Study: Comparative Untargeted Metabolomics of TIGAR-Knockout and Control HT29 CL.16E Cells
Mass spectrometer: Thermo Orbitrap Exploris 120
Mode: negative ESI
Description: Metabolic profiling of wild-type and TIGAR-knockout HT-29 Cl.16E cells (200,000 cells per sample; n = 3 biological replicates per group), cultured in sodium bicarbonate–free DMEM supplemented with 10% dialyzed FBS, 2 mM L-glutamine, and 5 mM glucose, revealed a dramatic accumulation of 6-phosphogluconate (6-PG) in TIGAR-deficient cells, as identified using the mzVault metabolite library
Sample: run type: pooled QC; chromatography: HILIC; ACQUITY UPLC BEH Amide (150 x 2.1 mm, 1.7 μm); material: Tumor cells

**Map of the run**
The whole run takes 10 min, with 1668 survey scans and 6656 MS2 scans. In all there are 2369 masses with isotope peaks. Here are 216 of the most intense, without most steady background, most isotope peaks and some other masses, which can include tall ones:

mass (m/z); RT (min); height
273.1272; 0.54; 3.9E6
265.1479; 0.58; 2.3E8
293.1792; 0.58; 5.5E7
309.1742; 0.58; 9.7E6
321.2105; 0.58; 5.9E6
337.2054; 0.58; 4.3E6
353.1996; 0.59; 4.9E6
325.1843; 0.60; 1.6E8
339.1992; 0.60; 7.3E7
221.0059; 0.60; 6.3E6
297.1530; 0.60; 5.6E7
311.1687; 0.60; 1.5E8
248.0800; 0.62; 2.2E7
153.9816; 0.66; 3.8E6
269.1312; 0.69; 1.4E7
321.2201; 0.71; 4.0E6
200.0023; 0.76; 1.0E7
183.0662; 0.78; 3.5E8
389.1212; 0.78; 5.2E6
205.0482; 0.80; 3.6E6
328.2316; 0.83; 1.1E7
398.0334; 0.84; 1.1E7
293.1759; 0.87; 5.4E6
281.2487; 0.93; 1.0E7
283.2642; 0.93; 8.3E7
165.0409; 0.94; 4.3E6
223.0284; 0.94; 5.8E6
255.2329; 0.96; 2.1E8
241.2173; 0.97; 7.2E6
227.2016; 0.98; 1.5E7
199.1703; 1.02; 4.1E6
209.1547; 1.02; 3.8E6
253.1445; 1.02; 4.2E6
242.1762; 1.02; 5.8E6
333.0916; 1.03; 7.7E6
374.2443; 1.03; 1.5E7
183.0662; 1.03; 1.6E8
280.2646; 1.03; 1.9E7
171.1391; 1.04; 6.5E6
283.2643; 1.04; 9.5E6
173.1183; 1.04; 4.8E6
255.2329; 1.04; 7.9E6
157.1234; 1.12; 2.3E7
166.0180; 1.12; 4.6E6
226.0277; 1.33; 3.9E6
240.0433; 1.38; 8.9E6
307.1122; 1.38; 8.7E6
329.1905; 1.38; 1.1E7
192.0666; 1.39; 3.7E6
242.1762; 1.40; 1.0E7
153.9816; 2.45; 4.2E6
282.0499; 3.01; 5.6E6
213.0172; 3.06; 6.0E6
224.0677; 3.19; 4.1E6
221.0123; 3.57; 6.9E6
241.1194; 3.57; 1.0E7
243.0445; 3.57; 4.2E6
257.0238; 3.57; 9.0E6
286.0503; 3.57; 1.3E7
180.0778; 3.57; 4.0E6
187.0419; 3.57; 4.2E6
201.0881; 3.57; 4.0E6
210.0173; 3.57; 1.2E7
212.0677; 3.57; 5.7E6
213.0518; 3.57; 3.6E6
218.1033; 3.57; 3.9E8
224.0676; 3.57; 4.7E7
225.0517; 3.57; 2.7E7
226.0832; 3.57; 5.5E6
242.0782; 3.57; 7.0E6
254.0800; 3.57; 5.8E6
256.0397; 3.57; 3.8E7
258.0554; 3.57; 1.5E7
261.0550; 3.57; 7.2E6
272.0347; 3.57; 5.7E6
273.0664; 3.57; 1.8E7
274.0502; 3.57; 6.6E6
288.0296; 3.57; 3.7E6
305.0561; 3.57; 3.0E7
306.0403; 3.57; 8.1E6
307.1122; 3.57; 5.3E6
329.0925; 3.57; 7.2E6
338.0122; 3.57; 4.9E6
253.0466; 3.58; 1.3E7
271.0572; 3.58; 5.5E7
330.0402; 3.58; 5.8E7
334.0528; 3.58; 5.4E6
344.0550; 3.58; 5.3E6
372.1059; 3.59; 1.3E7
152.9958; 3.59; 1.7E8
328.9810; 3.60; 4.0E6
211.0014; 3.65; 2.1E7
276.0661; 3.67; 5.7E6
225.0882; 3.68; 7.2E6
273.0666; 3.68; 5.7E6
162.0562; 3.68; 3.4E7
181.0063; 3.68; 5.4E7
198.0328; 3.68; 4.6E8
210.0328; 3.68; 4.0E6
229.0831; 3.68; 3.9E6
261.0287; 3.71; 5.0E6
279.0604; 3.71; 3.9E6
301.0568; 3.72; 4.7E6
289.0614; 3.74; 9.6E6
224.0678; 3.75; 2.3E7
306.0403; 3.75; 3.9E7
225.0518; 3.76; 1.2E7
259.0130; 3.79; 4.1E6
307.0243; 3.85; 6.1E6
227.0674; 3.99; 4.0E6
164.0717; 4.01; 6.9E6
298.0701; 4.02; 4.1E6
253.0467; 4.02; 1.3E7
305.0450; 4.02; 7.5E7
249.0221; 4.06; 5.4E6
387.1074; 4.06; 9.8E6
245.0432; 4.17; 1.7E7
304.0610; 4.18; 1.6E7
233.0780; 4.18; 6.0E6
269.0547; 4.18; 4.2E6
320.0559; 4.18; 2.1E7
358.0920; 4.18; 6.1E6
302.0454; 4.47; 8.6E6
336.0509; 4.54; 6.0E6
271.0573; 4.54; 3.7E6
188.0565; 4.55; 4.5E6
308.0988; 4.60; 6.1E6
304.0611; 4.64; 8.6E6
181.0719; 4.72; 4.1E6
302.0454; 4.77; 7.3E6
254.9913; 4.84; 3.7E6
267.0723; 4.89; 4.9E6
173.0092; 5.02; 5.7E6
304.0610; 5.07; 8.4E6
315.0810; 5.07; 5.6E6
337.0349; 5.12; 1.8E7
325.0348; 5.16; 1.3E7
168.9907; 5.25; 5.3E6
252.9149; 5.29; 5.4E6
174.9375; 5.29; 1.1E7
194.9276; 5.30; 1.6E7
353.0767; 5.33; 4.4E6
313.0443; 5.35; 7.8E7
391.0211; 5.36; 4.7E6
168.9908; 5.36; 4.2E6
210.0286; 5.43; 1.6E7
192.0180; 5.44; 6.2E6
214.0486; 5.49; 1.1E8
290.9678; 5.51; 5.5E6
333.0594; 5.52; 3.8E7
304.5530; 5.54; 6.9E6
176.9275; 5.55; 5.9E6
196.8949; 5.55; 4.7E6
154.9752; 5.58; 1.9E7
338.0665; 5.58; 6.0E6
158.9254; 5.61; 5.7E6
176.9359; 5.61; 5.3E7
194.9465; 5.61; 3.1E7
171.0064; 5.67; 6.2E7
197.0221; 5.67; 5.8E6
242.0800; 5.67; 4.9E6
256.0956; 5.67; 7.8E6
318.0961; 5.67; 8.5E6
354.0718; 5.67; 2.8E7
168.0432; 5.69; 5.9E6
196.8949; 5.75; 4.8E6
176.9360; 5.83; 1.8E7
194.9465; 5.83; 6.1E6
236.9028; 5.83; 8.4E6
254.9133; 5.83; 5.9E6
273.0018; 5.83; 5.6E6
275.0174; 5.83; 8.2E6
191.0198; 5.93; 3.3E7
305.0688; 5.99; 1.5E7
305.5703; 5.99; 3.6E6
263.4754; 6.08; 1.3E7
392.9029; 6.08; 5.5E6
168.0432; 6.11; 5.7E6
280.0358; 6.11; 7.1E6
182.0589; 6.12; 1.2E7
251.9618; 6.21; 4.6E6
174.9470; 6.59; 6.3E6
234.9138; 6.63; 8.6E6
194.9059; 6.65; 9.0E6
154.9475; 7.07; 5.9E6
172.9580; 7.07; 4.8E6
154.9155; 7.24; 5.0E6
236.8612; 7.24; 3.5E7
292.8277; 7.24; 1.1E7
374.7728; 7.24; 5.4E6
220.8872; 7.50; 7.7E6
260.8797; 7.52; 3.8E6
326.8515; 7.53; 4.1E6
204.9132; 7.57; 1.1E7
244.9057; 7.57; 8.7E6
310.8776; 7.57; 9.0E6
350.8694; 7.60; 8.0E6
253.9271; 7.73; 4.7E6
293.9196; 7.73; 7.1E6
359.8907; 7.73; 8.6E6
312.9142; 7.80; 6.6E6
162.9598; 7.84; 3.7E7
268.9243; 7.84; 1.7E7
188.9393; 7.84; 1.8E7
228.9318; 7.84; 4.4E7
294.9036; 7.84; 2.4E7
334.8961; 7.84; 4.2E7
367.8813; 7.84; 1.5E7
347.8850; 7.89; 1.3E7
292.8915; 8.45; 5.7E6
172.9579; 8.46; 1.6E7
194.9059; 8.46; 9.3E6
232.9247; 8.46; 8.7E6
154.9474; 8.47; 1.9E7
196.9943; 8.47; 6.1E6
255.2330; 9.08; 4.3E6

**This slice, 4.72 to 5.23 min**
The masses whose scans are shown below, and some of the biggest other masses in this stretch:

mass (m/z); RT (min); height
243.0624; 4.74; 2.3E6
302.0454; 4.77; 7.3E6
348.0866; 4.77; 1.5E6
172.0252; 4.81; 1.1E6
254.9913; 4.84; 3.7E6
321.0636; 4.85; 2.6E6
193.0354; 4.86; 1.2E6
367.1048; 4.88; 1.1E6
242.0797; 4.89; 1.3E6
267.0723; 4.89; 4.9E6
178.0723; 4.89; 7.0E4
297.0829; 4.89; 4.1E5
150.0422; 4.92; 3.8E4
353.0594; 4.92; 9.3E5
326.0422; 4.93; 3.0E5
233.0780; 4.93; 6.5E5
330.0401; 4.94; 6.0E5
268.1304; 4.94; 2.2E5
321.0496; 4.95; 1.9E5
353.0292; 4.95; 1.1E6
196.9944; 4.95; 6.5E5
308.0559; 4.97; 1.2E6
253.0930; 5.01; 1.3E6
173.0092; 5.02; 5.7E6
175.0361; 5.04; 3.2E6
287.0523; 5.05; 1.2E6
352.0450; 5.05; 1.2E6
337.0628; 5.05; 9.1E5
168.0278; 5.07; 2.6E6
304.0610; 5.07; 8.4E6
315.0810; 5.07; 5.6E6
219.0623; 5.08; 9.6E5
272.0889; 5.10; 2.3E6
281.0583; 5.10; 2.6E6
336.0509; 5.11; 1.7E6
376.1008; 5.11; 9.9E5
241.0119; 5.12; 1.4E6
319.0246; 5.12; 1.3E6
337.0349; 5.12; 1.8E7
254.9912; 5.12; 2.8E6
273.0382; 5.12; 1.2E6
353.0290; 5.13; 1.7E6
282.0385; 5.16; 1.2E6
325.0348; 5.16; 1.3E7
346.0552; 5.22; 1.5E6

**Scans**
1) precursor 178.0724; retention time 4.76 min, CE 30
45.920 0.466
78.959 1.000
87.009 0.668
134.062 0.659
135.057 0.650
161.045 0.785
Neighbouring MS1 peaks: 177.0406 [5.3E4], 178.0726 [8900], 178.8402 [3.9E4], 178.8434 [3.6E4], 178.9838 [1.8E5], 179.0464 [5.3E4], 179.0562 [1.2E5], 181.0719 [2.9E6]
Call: The ion is C6H12NO5-. This scan alone may not settle the call. Some main peaks are unassigned, so the spectrum may be mixed. The spectrum may be mixed.

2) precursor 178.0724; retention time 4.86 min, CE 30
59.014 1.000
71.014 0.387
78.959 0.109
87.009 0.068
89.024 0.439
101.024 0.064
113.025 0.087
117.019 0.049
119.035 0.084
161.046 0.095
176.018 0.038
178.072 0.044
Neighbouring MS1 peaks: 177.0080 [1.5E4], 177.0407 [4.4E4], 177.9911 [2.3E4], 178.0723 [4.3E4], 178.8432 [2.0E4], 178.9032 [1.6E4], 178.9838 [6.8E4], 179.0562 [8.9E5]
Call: C6H12NO5-; most likely C6H13NO5 as [M-H]-. No structure assigned. Estimated probability 0.98. Class: Organooxygen compounds.
Peak assignments: 59.014: C2H3O2- | 71.014: C3H3O2- | 87.009: C3H3O3- loss of C3H9NO2 | 89.024: C3H5O3- loss of C3H7NO2 | 101.024: C4H5O3- loss of C2H7NO2 | 113.025: C5H5O3- | 117.019: C4H5O4- loss of C2H7NO | 119.035: C4H7O4- loss of C2H5NO | 161.046: C6H9O5- loss of NH3 | 178.072: C6H12NO5- (precursor)
Structure candidates for C6H13NO5 [M-H]-, most likely first: 2-amino-6-(hydroxymethyl)oxane-3,4,5-triol, NC1OC(CO)C(O)C(O)C1O (0.18) | 2-amino-2,5-bis(hydroxymethyl)oxolane-3,4-diol, NC1(CO)OC(CO)C(O)C1O (0.12) | Glucosamine, NC1C(O)OC(CO)C(O)C1O (0.10) | 3-amino-3-deoxy-glucopyranose, NC1C(O)C(O)OC(CO)C1O (0.05) | none of these (0.55)

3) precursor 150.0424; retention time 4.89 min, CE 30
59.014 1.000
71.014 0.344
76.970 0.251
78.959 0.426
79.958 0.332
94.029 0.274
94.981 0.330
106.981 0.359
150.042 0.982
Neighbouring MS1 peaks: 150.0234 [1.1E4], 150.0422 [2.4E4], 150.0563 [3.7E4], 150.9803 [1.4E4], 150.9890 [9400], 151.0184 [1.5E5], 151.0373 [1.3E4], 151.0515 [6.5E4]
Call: Tentative composition C5H4N5O-. This scan alone may not settle the call. Some main peaks are unassigned, so the spectrum may be mixed. The spectrum may be mixed.

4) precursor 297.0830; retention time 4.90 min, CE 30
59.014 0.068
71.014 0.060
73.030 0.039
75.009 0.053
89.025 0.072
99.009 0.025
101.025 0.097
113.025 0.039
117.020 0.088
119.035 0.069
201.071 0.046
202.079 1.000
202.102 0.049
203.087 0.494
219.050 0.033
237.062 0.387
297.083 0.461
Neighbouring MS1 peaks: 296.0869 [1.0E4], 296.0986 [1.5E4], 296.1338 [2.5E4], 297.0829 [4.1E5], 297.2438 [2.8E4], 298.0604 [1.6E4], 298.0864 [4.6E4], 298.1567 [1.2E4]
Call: Neutral losses: C2H4O2 to 237.062. Low-mass fragments fit 119.035 C4H7O4-, 117.020 C4H5O4-, 101.025 C4H5O3-, 89.025 C3H5O3-, 75.009 C2H3O3-, 71.014 C3H3O2-, 59.014 C2H3O2-.

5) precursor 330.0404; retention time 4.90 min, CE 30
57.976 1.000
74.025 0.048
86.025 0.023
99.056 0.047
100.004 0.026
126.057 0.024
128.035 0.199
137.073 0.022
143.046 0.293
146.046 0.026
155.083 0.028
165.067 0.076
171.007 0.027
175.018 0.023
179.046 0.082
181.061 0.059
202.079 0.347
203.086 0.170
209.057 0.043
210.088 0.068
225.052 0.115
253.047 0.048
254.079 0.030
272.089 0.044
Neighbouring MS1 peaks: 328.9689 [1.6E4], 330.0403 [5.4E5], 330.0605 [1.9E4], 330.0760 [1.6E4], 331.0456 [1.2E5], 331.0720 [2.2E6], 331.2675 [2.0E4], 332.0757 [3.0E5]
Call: C11H12N3O7S-; most likely C11H13N3O7S as [M-H]-. No structure assigned. This scan alone may not settle the call. Estimated probability 0.86.
Peak assignments: 57.976: CNS- | 74.025: C2H4NO2- | 99.056: C4H7N2O- | 128.035: C5H6NO3- | 143.046: C5H7N2O3- | 165.067: C8H9N2O2- | 179.046: C8H7N2O3- | 181.061: C8H9N2O3- | 209.057: C9H9N2O4- | 210.088: C9H12N3O3- | 225.052: C9H9N2O5- | 253.047: C10H9N2O6- loss of CH3NOS

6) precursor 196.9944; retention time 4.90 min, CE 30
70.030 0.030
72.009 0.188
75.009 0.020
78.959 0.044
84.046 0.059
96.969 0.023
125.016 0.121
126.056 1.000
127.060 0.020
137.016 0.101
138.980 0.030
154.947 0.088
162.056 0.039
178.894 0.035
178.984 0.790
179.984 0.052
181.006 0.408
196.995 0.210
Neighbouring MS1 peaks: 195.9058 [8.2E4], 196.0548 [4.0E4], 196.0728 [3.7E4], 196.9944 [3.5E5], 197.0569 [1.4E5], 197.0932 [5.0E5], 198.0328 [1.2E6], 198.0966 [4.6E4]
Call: Neutral losses: H2O to 178.984. The spectrum may be mixed.

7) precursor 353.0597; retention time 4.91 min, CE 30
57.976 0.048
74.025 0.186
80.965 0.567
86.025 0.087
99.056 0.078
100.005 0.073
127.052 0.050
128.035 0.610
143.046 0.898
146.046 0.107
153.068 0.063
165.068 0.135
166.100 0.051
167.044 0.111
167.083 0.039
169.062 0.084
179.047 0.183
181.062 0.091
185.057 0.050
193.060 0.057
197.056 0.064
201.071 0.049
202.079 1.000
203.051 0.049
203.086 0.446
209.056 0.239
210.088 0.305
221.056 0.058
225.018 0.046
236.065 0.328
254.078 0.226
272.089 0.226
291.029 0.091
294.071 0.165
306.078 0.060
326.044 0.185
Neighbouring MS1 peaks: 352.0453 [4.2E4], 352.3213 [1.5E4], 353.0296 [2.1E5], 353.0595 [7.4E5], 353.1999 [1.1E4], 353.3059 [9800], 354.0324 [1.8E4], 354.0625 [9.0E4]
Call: Low-mass fragments fit 169.062 C7H9N2O3-, 143.046 C5H7N2O3-, 128.035 C5H6NO3-, 127.052 C5H7N2O2-, 99.056 C4H7N2O-, 86.025 C3H4NO2-, 74.025 C2H4NO2-. Often a marker: 74.025 (glycinate); isomers are possible.

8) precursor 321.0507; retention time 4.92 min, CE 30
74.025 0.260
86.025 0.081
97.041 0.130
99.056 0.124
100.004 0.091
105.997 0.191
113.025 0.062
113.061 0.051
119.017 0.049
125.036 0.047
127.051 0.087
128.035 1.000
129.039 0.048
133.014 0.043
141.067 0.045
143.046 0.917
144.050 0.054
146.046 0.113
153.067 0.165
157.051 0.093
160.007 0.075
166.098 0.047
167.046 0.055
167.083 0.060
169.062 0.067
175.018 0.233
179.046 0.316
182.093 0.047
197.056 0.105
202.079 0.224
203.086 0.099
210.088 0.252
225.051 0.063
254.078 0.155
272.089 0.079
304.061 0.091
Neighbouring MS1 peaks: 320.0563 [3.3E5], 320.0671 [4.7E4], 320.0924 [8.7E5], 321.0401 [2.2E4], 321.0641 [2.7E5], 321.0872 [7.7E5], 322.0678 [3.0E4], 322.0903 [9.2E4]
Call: Low-mass fragments fit 169.062 C7H9N2O3-, 167.083 C8H11N2O2-, 157.051 C7H9O4-, 153.067 C7H9N2O2-, 146.046 C5H8NO4-, 143.046 C5H7N2O3-, 128.035 C5H6NO3-, 127.051 C5H7N2O2-, 113.061 C6H9O2-, 113.025 C5H5O3-, 100.004 C3H2NO3-, 99.056 C4H7N2O-, 97.041 C4H5N2O-, 86.025 C3H4NO2-, 74.025 C2H4NO2-. Often a marker: 74.025 (glycinate); isomers are possible. The spectrum may be mixed.

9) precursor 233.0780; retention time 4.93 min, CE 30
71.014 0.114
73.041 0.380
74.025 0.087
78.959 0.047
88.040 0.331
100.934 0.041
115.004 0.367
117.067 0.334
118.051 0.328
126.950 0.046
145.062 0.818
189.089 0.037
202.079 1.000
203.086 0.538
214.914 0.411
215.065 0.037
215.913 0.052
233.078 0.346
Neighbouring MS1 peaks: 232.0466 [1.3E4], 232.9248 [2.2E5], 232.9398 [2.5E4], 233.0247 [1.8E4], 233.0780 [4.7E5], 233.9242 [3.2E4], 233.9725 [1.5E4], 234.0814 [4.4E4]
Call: Tentative composition C8H13N2O6-. Estimated probability 0.81.
Peak assignments: 71.014: C3H3O2- | 73.041: C2H5N2O- | 74.025: C2H4NO2- | 88.040: C3H6NO2- | 115.004: C4H3O4- | 117.067: C4H9N2O2- | 118.051: C4H8NO3- | 145.062: C5H9N2O3- loss of C3H4O3 | 233.078: C8H13N2O6- (precursor)
Structure candidates for C8H14N2O6 [M-H]-, most likely first: CC(NC(CC(=O)O)C(=O)O)C(N)C(=O)O (0.17) | Thr-Asp, CC(O)C(N)C(=O)NC(CC(=O)O)C(=O)O (0.15) | Ethylenediaminetriacetic acid, O=C(O)CNCCN(CC(=O)O)CC(=O)O (0.09) | none of these (0.59)

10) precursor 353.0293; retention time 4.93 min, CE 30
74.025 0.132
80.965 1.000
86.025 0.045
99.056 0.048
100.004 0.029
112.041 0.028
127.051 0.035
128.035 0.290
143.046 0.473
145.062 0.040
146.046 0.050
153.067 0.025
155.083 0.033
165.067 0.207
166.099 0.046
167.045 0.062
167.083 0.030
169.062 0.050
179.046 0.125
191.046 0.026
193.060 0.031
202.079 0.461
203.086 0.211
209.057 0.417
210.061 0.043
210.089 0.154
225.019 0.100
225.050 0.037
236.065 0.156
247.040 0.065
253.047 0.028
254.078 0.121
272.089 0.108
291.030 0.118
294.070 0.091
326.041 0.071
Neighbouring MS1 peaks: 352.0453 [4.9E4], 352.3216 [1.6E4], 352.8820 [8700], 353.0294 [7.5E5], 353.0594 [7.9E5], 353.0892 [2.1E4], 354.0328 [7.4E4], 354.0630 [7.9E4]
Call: Low-mass fragments fit 143.046 C5H7N2O3-, 128.035 C5H6NO3-, 74.025 C2H4NO2-. The spectrum may be mixed.

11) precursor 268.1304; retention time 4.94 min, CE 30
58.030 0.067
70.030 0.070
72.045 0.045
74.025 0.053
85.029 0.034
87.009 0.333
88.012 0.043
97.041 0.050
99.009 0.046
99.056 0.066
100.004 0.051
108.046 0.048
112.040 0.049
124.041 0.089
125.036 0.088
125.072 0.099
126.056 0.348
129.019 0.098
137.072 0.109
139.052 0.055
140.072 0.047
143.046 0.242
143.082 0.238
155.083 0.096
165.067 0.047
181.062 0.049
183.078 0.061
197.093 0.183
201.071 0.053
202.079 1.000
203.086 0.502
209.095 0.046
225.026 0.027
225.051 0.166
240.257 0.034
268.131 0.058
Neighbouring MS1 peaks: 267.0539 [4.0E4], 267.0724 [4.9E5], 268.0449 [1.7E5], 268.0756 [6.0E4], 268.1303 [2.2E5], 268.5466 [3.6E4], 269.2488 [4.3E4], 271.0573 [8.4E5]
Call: Low-mass fragments fit 155.083 C7H11N2O2-, 143.082 C6H11N2O2-, 143.046 C5H7N2O3-, 129.019 C5H5O4-, 126.056 C6H8NO2-, 125.072 C6H9N2O-, 125.036 C5H5N2O2-, 99.056 C4H7N2O-, 87.009 C3H3O3-, 74.025 C2H4NO2-, 70.030 C3H4NO-, 58.030 C2H4NO-. The spectrum may be mixed.

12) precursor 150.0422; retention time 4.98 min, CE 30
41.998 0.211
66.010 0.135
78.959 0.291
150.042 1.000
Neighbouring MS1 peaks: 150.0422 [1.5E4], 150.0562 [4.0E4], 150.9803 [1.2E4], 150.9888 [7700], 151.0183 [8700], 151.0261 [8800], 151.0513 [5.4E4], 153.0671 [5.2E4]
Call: C5H4N5O-; most likely C5H5N5O as [M-H]-. No structure assigned. Estimated probability 0.97. The spectrum may be mixed.
Peak assignments: 41.998: CNO- | 150.042: C5H4N5O- (precursor)
Structure candidates for C5H5N5O [M-H]-, most likely first: guanine, Nc1nc(O)c2[nH]cnc2n1 (0.15) | none of these (0.85)

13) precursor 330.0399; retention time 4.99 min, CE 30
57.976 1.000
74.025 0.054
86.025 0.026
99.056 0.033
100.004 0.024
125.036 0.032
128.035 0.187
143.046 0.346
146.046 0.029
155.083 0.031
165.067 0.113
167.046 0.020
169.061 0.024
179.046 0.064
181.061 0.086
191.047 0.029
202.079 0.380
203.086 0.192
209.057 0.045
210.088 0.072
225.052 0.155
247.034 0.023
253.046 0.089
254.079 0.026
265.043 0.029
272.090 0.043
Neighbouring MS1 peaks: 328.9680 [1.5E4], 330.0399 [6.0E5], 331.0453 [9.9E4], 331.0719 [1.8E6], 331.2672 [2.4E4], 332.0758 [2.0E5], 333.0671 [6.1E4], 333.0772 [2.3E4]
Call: C11H12N3O7S-; most likely C11H13N3O7S as [M-H]-. No structure assigned. This scan alone may not settle the call. Estimated probability 0.86.
Peak assignments: 57.976: CNS- | 74.025: C2H4NO2- | 128.035: C5H6NO3- | 143.046: C5H7N2O3- | 165.067: C8H9N2O2- | 179.046: C8H7N2O3- | 181.061: C8H9N2O3- | 209.057: C9H9N2O4- | 210.088: C9H12N3O3- | 225.052: C9H9N2O5- | 253.046: C10H9N2O6- loss of CH3NOS

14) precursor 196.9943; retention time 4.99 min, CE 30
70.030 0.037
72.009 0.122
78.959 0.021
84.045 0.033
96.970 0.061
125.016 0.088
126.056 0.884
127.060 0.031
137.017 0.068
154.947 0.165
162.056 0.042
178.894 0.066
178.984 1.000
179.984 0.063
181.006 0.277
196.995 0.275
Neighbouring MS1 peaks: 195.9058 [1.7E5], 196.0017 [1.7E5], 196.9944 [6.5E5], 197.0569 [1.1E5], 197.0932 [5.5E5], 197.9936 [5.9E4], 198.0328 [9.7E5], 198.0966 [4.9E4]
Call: Neutral losses: H2O to 178.984. The spectrum may be mixed.

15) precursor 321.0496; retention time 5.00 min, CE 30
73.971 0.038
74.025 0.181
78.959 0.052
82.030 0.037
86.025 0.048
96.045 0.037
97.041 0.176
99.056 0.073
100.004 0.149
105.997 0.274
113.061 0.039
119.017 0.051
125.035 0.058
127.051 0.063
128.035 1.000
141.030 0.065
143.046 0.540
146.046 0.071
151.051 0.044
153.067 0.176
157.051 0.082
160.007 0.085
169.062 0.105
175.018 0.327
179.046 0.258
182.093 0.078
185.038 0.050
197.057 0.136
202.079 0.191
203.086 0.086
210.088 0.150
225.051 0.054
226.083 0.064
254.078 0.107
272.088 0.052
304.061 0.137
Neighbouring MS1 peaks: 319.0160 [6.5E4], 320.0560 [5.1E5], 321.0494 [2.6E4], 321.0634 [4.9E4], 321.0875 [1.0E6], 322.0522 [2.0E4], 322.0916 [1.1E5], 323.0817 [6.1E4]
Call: Low-mass fragments fit 169.062 C7H9N2O3-, 157.051 C7H9O4-, 153.067 C7H9N2O2-, 146.046 C5H8NO4-, 143.046 C5H7N2O3-, 141.030 C5H5N2O3-, 128.035 C5H6NO3-, 127.051 C5H7N2O2-, 125.035 C5H5N2O2-, 100.004 C3H2NO3-, 99.056 C4H7N2O-, 97.041 C4H5N2O-, 74.025 C2H4NO2-. Often a marker: 74.025 (glycinate); isomers are possible. The spectrum may be mixed.

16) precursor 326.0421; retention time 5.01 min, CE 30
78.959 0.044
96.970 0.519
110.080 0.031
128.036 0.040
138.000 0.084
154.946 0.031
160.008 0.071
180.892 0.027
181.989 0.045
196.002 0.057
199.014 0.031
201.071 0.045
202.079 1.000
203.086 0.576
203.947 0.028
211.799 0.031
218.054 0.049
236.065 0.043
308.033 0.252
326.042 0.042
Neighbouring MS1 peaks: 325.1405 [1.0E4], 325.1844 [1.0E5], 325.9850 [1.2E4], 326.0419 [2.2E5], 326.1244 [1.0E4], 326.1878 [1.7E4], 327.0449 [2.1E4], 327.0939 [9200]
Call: Tentative composition C10H13N3NaO6S-. This ion alone may not settle the call. Some main peaks are unassigned, so the spectrum may be mixed.

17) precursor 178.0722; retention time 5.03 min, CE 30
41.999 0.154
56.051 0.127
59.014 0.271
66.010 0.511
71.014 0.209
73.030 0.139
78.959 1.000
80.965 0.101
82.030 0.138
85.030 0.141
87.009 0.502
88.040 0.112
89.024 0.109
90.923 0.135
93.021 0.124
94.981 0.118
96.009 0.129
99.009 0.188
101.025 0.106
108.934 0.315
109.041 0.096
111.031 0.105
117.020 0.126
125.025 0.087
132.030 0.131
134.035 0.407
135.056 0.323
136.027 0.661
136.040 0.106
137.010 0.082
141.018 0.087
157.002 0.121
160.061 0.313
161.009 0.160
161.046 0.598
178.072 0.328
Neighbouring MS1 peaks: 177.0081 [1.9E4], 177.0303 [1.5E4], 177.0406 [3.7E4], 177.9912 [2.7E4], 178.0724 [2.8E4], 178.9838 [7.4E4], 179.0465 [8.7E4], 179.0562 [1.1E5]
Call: Tentative composition C6H12NO5-. The spectrum may be mixed.

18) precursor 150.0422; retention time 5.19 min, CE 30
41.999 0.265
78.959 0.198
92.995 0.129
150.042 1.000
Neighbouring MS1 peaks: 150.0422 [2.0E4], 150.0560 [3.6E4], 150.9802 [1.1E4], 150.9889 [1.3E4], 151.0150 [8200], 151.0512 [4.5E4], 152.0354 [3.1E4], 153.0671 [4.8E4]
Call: The ion is C5H4N5O-. The spectrum may be mixed.

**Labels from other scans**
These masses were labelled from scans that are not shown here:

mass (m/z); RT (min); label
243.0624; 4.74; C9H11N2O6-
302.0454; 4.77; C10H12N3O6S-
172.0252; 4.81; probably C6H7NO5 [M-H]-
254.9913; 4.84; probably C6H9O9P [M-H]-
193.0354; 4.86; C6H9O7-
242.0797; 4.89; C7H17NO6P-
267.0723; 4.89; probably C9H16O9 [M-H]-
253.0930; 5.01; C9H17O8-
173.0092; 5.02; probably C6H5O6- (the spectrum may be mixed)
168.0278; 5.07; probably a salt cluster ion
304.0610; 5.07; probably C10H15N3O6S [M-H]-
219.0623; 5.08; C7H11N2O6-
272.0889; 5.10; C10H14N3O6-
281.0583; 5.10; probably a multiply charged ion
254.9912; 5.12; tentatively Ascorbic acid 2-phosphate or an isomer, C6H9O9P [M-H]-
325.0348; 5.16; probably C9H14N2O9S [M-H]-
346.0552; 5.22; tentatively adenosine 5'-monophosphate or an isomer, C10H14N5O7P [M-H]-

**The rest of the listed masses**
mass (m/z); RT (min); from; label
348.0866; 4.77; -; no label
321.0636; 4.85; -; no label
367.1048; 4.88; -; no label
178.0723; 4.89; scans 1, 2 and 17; probably C6H13NO5 [M-H]-
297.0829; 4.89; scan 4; no label
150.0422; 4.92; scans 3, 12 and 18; probably C5H5N5O [M-H]- (the spectrum may be mixed)
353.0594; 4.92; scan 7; no label
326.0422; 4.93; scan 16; tentatively C10H13N3NaO6S- (the spectrum may be mixed)
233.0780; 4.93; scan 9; tentatively C8H13N2O6-
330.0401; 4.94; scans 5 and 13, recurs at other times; probably C11H13N3O7S [M-H]- (perhaps background, or a peak's tail)
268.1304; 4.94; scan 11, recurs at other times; no label (perhaps background, or a peak's tail)
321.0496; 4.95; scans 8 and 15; no label
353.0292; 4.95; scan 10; no label
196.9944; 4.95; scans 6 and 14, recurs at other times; no label (perhaps background, or a peak's tail)
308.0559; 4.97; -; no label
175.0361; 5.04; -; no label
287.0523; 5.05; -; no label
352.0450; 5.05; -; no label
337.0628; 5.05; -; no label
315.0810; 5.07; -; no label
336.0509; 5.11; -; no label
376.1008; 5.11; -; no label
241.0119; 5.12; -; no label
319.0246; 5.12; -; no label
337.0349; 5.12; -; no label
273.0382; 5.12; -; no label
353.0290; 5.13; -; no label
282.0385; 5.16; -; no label